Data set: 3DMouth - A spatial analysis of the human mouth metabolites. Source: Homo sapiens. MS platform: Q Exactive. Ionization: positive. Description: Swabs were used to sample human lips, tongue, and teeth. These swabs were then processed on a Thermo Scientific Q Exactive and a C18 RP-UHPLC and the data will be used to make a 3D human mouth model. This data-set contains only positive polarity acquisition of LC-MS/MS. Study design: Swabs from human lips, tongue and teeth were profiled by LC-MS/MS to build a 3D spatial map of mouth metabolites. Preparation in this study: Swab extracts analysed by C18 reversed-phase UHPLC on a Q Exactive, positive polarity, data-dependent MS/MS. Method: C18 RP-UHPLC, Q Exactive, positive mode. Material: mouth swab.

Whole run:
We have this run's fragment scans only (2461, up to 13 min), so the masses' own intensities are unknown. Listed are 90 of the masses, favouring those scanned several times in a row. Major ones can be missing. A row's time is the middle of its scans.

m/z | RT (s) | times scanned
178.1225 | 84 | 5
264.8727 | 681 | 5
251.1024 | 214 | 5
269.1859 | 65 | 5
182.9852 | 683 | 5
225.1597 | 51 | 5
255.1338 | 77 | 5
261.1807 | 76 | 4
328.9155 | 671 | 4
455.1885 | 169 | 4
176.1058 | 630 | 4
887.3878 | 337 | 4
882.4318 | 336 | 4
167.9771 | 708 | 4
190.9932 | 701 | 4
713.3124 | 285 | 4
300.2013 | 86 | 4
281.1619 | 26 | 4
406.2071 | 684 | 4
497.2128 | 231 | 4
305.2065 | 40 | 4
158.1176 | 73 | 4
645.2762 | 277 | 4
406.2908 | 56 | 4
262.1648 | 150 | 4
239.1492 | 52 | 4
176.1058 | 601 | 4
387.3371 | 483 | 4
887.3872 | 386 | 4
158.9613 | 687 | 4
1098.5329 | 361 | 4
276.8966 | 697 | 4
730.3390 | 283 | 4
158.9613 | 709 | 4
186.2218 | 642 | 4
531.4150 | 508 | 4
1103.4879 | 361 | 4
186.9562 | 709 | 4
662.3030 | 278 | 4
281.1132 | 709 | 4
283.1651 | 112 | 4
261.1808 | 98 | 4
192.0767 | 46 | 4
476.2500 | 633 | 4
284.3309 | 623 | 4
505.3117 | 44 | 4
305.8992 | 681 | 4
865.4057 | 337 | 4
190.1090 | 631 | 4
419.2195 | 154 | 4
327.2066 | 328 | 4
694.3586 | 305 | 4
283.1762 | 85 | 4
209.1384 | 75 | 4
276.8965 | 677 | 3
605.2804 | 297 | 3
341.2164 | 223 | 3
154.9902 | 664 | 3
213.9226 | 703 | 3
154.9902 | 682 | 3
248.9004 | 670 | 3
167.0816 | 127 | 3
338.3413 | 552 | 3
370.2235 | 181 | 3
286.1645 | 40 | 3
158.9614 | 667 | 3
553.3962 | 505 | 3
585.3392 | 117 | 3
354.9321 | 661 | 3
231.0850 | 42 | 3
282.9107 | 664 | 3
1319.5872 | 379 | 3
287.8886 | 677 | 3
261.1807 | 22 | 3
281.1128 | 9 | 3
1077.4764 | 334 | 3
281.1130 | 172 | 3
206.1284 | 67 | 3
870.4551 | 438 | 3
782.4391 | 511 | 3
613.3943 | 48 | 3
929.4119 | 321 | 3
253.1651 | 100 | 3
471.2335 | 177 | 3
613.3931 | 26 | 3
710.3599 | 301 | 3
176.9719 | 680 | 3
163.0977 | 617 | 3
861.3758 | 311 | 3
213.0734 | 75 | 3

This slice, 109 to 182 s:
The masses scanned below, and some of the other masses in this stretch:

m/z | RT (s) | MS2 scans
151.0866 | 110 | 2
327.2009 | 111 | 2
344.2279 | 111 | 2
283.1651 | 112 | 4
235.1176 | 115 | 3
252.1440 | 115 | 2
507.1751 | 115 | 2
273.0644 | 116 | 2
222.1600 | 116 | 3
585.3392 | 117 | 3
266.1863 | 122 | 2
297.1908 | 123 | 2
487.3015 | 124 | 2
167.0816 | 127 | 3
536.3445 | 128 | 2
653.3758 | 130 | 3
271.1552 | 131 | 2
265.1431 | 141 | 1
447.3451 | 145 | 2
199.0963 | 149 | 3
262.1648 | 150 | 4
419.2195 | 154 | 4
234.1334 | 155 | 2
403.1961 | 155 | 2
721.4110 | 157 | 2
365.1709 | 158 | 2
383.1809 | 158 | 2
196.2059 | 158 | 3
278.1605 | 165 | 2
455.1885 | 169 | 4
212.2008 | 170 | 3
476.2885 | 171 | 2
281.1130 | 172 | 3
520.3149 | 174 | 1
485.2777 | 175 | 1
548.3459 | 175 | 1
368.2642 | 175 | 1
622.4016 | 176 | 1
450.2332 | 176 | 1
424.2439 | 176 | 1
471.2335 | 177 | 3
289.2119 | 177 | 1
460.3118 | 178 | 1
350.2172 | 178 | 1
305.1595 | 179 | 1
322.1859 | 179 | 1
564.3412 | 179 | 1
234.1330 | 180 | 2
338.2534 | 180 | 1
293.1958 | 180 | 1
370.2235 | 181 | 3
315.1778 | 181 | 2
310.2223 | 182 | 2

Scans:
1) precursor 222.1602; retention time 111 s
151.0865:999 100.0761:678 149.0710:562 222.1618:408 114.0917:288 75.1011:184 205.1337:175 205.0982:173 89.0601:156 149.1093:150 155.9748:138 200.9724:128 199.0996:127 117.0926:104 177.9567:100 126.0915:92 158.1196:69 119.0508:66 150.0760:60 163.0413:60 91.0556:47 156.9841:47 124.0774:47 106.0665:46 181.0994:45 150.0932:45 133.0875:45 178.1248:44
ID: Likely formula C12H19N3O ([M+H]+, ion C12H20N3O+). Class: Benzene and substituted derivatives.
Peak assignments:
  222.1618 = C12H20N3O+ (precursor)
  205.1337 = C12H17N2O+ loss of NH3
  151.0865 = C8H11N2O+ loss of C4H9N
  149.0710 = C8H9N2O+ loss of C4H11N
  126.0915 = C7H12NO+ loss of C5H8N2
  124.0774 = C7H10NO+ loss of C5H10N2
  119.0508 = C8H7O+ loss of C4H13N3
  114.0917 = C6H12NO+ loss of C6H8N2
  106.0665 = C7H8N+ loss of C5H12N2O
  100.0761 = C5H10NO+ loss of C7H10N2
  91.0556 = C7H7+ loss of C5H13N3O
Structure candidates for C12H19N3O [M+H]+, most likely first:
  3-(5-amino-2-methylphenyl)-1,1-diethylurea, CCN(CC)C(=O)Nc1cc(N)ccc1C: 0.05
  3-(3-amino-4-methylphenyl)-1,1-diethylurea, CCN(CC)C(=O)Nc1ccc(C)c(N)c1: 0.05
  3-(3-amino-2-methylphenyl)-1,1-diethylurea, CCN(CC)C(=O)Nc1cccc(N)c1C: 0.04
  not listed: 0.86

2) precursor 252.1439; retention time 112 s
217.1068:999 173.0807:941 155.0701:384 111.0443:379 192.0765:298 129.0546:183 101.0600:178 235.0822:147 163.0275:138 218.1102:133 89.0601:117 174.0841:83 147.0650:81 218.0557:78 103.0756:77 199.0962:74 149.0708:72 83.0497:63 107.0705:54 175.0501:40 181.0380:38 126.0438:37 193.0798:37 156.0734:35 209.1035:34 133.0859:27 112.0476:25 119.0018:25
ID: [M+NH4]+ of C10H18O6; a weak lead is 6-[2-(2-hydroxyethoxy)ethoxy]-6-oxohexanoic acid, O=C(O)CCCCC(=O)OCCOCCO or something close to it.
Peak assignments:
  217.1068 = C10H17O5+ loss of H2O + NH3
  199.0962 = C10H15O4+ loss of 2 H2O + NH3
  173.0807 = C8H13O4+
  147.0650 = C6H11O4+ loss of C4H11NO2
  129.0546 = C6H9O3+
  111.0443 = C6H7O2+
  107.0705 = C4H11O3+ loss of C6H11NO3
  103.0756 = C5H11O2+ loss of C5H11NO4
  101.0600 = C5H9O2+ loss of C5H13NO4
  89.0601 = C4H9O2+ loss of C6H13NO4
  83.0497 = C5H7O+
Structure candidates for C10H18O6 [M+NH4]+, most likely first:
  6-[2-(2-hydroxyethoxy)ethoxy]-6-oxohexanoic acid, O=C(O)CCCCC(=O)OCCOCCO: 0.41
  bis(2-hydroxyethyl) hexanedioate, O=C(CCCCC(=O)OCCO)OCCO: 0.22
  bis(2-hydroxyethyl) 3-methylpentanedioate, CC(CC(=O)OCCO)CC(=O)OCCO: 0.04
  not listed: 0.33

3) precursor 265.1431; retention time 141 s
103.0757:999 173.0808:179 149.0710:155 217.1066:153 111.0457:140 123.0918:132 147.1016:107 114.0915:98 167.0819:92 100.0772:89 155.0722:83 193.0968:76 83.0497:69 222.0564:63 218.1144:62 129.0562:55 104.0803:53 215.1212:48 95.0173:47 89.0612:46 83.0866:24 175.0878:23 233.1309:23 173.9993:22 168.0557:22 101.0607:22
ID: Ion formula C15H21O4+; adduct and structure open.
Peak assignments:
  173.0808 = C8H13O4+ loss of C7H8
  147.1016 = C7H15O3+ loss of C8H6O
  129.0562 = C6H9O3+ loss of C9H12O
  111.0457 = C6H7O2+ loss of C9H14O2
  103.0757 = C5H11O2+ loss of C10H10O2
  83.0497 = C5H7O+ loss of C10H14O3

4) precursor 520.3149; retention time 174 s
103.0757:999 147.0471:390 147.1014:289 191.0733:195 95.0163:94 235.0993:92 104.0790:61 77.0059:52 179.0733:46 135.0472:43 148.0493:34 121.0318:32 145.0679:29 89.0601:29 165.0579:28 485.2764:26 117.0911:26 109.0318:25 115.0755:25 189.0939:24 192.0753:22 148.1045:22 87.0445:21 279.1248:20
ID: Best ion formula, uncertain: C22H50NO10S+.
Peak assignments:
  235.0993 = C10H19O4S+
  191.0733 = C8H15O3S+
  179.0733 = C7H15O3S+
  147.1014 = C7H15O3+
  147.0471 = C6H11O2S+
  135.0472 = C5H11O2S+
  103.0757 = C5H11O2+
  95.0163 = C2H7O2S+
  77.0059 = C2H5OS+

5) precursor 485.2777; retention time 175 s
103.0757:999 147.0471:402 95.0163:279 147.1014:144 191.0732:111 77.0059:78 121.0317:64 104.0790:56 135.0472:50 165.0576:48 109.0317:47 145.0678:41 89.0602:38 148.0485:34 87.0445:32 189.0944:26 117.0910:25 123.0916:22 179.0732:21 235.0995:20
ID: Formula candidates: C22H45O9S+ 0.20.

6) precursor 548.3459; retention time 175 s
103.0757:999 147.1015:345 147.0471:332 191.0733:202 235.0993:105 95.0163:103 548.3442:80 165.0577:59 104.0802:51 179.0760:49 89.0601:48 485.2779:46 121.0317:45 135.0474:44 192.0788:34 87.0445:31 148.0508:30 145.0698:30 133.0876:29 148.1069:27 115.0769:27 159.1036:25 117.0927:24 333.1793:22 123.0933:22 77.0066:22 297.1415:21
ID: Best ion formula, uncertain: C24H54NO10S+.
Peak assignments:
  548.3442 = C24H54NO10S+ (precursor)
  485.2779 = C22H45O9S+
  235.0993 = C10H19O4S+
  191.0733 = C8H15O3S+
  165.0577 = C6H13O3S+
  147.1015 = C7H15O3+
  147.0471 = C6H11O2S+
  135.0474 = C5H11O2S+
  121.0317 = C4H9O2S+
  103.0757 = C5H11O2+
  95.0163 = C2H7O2S+
  89.0601 = C4H9O2+

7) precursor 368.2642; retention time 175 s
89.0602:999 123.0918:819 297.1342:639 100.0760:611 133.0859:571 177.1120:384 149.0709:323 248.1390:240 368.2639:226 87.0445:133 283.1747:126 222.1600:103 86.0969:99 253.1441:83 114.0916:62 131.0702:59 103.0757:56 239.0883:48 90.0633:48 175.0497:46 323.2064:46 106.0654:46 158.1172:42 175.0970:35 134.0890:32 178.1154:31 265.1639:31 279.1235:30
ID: Best ion formula, uncertain: C17H38NO7+. This ion alone may not settle the call.
Peak assignments:
  368.2639 = C17H38NO7+ (precursor)
  323.2064 = C15H31O7+ loss of C2H7N
  283.1747 = C12H27O7+ loss of C5H11N
  177.1120 = C8H17O4+ loss of C9H21NO3
  158.1172 = C8H16NO2+
  133.0859 = C6H13O3+
  131.0702 = C6H11O3+
  114.0916 = C6H12NO+
  106.0654 = C7H8N+
  103.0757 = C5H11O2+
  100.0760 = C5H10NO+
  89.0602 = C4H9O2+
  87.0445 = C4H7O2+
  86.0969 = C5H12N+

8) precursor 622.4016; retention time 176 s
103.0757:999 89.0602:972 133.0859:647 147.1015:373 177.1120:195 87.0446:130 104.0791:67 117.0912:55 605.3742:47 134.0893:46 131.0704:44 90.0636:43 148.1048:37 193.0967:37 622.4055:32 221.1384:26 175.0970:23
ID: [M+NH4]+ of C27H56O14; best candidate, uncertain: COCCOCCOCCOCCOCCOCCOCCOCCOCCOCCOCCOCCOCCO.
Peak assignments:
  622.4055 = C27H60NO14+ (precursor)
  605.3742 = C27H57O14+ loss of NH3
  177.1120 = C8H17O4+
  147.1015 = C7H15O3+
  133.0859 = C6H13O3+
  131.0704 = C6H11O3+
  117.0912 = C6H13O2+
  103.0757 = C5H11O2+
  89.0602 = C4H9O2+
  87.0446 = C4H7O2+
Structure candidates for C27H56O14 [M+NH4]+, most likely first:
  COCCOCCOCCOCCOCCOCCOCCOCCOCCOCCOCCOCCOCCO: 0.65
  not listed: 0.35

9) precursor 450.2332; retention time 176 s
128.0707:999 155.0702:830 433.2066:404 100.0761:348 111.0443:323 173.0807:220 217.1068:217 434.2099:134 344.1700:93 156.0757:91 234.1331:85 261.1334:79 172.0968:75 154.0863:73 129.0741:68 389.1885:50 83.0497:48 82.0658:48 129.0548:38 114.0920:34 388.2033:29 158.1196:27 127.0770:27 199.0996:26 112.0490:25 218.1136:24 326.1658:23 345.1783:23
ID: Best ion formula, uncertain: C20H36NO10+.
Peak assignments:
  433.2066 = C20H33O10+ loss of NH3
  344.1700 = C16H26NO7+ loss of C4H10O3
  261.1334 = C12H21O6+ loss of C8H15NO4
  234.1331 = C10H20NO5+
  217.1068 = C10H17O5+
  173.0807 = C8H13O4+
  172.0968 = C8H14NO3+
  154.0863 = C8H12NO2+
  111.0443 = C6H7O2+
  83.0497 = C5H7O+

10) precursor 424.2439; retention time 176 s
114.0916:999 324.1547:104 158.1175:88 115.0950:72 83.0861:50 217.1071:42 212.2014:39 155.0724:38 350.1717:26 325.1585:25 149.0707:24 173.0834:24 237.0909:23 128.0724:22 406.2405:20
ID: Best ion formula, uncertain: C21H34N3O6+.
Peak assignments:
  324.1547 = C15H22N3O5+ loss of C6H12O
  217.1071 = C10H17O5+
  158.1175 = C8H16NO2+
  114.0916 = C6H12NO+
  83.0861 = C6H11+

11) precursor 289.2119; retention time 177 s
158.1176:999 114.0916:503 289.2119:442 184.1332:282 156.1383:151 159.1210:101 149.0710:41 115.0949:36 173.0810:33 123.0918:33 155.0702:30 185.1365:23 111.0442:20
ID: Best ion formula, uncertain: C14H29N2O4+.
Peak assignments:
  289.2119 = C14H29N2O4+ (precursor)
  184.1332 = C10H18NO2+ loss of C4H11NO2
  158.1176 = C8H16NO2+ loss of C6H13NO2
  156.1383 = C9H18NO+ loss of C5H11NO3
  149.0710 = C8H9N2O+
  114.0916 = C6H12NO+ loss of C8H17NO3

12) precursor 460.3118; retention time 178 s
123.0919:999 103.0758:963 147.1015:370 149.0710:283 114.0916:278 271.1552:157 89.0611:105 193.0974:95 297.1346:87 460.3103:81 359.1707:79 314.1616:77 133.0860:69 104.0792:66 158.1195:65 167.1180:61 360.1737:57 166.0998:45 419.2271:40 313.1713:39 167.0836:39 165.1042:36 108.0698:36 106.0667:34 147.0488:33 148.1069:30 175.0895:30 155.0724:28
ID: Best ion formula, uncertain: C20H46NO10+.
Peak assignments:
  460.3103 = C20H46NO10+ (precursor)
  147.1015 = C7H15O3+
  133.0860 = C6H13O3+
  103.0758 = C5H11O2+
  89.0611 = C4H9O2+

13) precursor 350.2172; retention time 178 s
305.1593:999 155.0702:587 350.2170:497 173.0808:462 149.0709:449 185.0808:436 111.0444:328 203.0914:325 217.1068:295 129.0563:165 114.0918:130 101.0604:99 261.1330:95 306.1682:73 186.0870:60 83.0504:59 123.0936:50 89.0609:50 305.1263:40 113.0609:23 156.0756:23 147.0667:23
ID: Precursor loses C2H7N to 305.1593. Formula candidates: C16H32NO7+ 0.65. Assuming C16H32NO7+: peaks explained: 305.1593 C14H25O7+, 261.1330 C12H21O6+, 217.1068 C10H17O5+, 203.0914 C9H15O5+, 185.0808 C9H13O4+, 173.0808 C8H13O4+, 129.0563 C6H9O3+, 111.0444 C6H7O2+, 101.0604 C5H9O2+, 89.0609 C4H9O2+, 83.0504 C5H7O+.

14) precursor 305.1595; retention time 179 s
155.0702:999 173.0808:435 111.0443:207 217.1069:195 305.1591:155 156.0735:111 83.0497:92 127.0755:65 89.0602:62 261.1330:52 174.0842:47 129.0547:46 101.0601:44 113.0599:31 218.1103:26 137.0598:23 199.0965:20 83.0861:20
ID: Likely formula C14H24O7 ([M+H]+, ion C14H25O7+).
Peak assignments:
  305.1591 = C14H25O7+ (precursor)
  261.1330 = C12H21O6+ loss of C2H4O
  217.1069 = C10H17O5+ loss of C4H8O2
  173.0808 = C8H13O4+ loss of C6H12O3
  129.0547 = C6H9O3+ loss of C8H16O4
  127.0755 = C7H11O2+ loss of C7H14O5
  111.0443 = C6H7O2+ loss of C8H18O5
  101.0601 = C5H9O2+
  89.0602 = C4H9O2+
  83.0497 = C5H7O+
Structure candidates, most likely first:
  1,4,7,10,13-pentaoxacyclononadecane-14,19-dione, O=C1CCCCC(=O)OCCOCCOCCOCCO1 as [M+H]+: 0.37
  bis[2-(2-hydroxyethoxy)ethyl] hexanedioate, O=C(CCCCC(=O)OCCOCCO)OCCOCCO as [M+H-H2O]+: 0.08
  not listed: 0.55

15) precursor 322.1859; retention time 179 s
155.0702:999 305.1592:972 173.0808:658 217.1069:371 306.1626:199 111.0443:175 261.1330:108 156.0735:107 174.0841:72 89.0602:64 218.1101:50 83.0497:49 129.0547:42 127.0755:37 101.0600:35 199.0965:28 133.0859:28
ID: Elutes with scan 14, and together they fit one molecule, C14H24O7, as [M+H]+ there and [M+NH4]+ here. [M+NH4]+ of C14H24O7; best candidate, uncertain: 1,4,7,10,13-pentaoxacyclononadecane-14,19-dione, O=C1CCCCC(=O)OCCOCCOCCOCCO1.
Peak assignments:
  305.1592 = C14H25O7+ loss of NH3
  261.1330 = C12H21O6+ loss of C2H7NO
  217.1069 = C10H17O5+ loss of C4H11NO2
  173.0808 = C8H13O4+ loss of C6H15NO3
  129.0547 = C6H9O3+ loss of C8H19NO4
  111.0443 = C6H7O2+
  89.0602 = C4H9O2+
  83.0497 = C5H7O+
Structure candidates for C14H24O7 [M+NH4]+, most likely first:
  1,4,7,10,13-pentaoxacyclononadecane-14,19-dione, O=C1CCCCC(=O)OCCOCCOCCOCCO1: 0.52
  not listed: 0.48

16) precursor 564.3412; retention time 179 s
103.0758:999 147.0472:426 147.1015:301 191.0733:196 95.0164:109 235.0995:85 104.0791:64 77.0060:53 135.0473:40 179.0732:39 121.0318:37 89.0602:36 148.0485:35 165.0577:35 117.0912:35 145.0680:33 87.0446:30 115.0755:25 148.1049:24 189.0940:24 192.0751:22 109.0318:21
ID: Best ion formula, uncertain: C24H54NO11S+.
Peak assignments:
  235.0995 = C10H19O4S+
  191.0733 = C8H15O3S+
  147.1015 = C7H15O3+
  147.0472 = C6H11O2S+
  135.0473 = C5H11O2S+
  103.0758 = C5H11O2+
  95.0164 = C2H7O2S+
  77.0060 = C2H5OS+

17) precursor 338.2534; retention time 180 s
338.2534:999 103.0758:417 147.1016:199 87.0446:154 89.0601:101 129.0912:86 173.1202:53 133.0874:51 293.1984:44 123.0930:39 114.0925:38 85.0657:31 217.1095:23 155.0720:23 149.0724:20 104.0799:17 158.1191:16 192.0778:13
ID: Best ion formula, uncertain: C16H36NO6+.
Peak assignments:
  338.2534 = C16H36NO6+ (precursor)
  293.1984 = C14H29O6+ loss of C2H7N
  147.1016 = C7H15O3+ loss of C9H21NO3
  133.0874 = C6H13O3+
  129.0912 = C7H13O2+
  103.0758 = C5H11O2+
  89.0601 = C4H9O2+
  87.0446 = C4H7O2+
  85.0657 = C5H9O+
Structure candidates for C16H32O6 [M+NH4]+, most likely first:
  C=CCOCCOCCOCCOCCOCCOC(C)C: 0.13
  C=CCOCCOCCOCCOCCOCCOCCC (in silico): 0.09
  not listed: 0.78

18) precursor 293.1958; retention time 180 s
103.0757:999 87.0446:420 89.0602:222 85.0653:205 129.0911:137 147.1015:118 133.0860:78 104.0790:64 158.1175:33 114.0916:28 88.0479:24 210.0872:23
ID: Likely formula C14H28O6 ([M+H]+, ion C14H29O6+).
Peak assignments:
  147.1015 = C7H15O3+ loss of C7H14O3
  133.0860 = C6H13O3+ loss of C8H16O3
  129.0911 = C7H13O2+ loss of C7H16O4
  103.0757 = C5H11O2+ loss of C9H18O4
  89.0602 = C4H9O2+
  87.0446 = C4H7O2+
  85.0653 = C5H9O+
Structure candidates for C14H28O6 [M+H]+, most likely first:
  C=CCOCCOCCOCCOCCOCCOC: 0.47
  2,12-dimethyl-1,4,7,10,13,16-hexaoxacyclooctadecane, CC1COCCOCCOCC(C)OCCOCCO1: 0.03
  not listed: 0.50

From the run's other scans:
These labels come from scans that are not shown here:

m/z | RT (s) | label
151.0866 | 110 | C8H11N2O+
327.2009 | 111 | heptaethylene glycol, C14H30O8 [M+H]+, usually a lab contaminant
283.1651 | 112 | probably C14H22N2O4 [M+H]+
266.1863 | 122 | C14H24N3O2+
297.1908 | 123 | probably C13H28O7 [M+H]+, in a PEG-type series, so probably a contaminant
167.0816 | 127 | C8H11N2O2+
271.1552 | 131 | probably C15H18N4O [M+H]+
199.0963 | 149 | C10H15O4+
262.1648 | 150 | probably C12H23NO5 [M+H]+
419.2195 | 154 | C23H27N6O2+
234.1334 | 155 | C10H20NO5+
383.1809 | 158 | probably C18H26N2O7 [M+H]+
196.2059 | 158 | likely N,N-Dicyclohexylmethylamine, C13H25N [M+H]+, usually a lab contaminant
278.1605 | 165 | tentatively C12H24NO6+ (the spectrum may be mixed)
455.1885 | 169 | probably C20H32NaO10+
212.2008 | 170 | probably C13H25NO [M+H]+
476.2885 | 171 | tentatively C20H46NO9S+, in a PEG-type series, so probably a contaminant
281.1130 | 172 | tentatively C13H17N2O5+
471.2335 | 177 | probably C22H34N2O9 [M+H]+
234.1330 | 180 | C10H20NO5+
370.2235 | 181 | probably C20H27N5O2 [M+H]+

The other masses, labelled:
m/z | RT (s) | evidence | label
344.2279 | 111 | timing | probably [M+NH4]+ of the molecule that gives 327.2009 (heptaethylene glycol), usually a lab contaminant
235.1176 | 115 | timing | probably [M+H]+ of the molecule that gives 252.1440 (C10H18O6), usually a lab contaminant
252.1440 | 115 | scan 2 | tentatively 6-[2-(2-hydroxyethoxy)ethoxy]-6-oxohexanoic acid or an isomer, C10H18O6 [M+NH4]+, usually a lab contaminant
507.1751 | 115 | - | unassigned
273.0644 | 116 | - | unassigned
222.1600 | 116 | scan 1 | probably C12H19N3O [M+H]+
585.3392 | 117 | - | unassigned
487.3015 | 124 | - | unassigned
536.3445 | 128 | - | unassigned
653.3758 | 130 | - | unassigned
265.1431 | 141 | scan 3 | C15H21O4+
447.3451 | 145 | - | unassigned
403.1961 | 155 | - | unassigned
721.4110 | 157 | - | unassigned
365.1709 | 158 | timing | probably [M+H-H2O]+ of the molecule that gives 383.1809 (C18H26N2O7)
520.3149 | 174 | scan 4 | tentatively C22H50NO10S+, in a PEG-type series, so probably a contaminant
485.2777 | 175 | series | likely an ethoxylated polymer, in a series 44.026 Da apart in neutral mass
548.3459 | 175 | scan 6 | tentatively C24H54NO10S+, in a PEG-type series, so probably a contaminant
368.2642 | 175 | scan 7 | tentatively C17H38NO7+
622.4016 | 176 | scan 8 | tentatively COCCOCCOCCOCCOCCOCCOCCOCCOCCOCCOCCOCCOCCO, C27H56O14 [M+NH4]+, usually a lab contaminant
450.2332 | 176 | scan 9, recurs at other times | tentatively C20H36NO10+ (perhaps background, or a peak's tail)
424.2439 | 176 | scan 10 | tentatively C21H34N3O6+
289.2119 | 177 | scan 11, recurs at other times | tentatively C14H29N2O4+ (perhaps background, or a peak's tail)
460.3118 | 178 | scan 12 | tentatively C20H46NO10+
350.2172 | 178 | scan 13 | unassigned
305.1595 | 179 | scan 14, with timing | probably [M+H]+ of the molecule that gives 322.1859 (C14H24O7), usually a lab contaminant
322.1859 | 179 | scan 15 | tentatively 1,4,7,10,13-pentaoxacyclononadecane-14,19-dione, C14H24O7 [M+NH4]+, usually a lab contaminant
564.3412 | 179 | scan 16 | tentatively C24H54NO11S+, in a PEG-type series, so probably a contaminant
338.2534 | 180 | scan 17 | tentatively C16H36NO6+, in a PEG-type series, so probably a contaminant
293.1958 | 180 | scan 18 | probably C14H28O6 [M+H]+, in a PEG-type series, so probably a contaminant
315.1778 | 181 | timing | probably [M+Na]+ of the molecule that gives 293.1958 (C14H28O6), in a PEG-type series, so probably a contaminant
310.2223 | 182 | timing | probably [M+NH4]+ of the molecule that gives 293.1958 (C14H28O6), in a PEG-type series, so probably a contaminant

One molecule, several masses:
- At 111 s, 2 masses probably come from one molecule, heptaethylene glycol (C14H30O8), usually a lab contaminant: 327.2009 [M+H]+ and 344.2279 [M+NH4]+.
- At 115 s, 2 masses probably come from one molecule, tentatively 6-[2-(2-hydroxyethoxy)ethoxy]-6-oxohexanoic acid or an isomer (C10H18O6), usually a lab contaminant: 252.1440 [M+NH4]+ and 235.1176 [M+H]+.
- At 158 s, 2 masses probably come from one molecule, C18H26N2O7: 383.1809 [M+H]+ and 365.1709 [M+H-H2O]+.
- At 179 s, 2 masses probably come from one molecule, tentatively 1,4,7,10,13-pentaoxacyclononadecane-14,19-dione (C14H24O7), usually a lab contaminant: 322.1859 [M+NH4]+ and 305.1595 [M+H]+.
- At 180 s, 3 masses probably come from one molecule, C14H28O6, in a PEG-type series, so probably a contaminant: 293.1958 [M+H]+, 315.1778 [M+Na]+ and 310.2223 [M+NH4]+.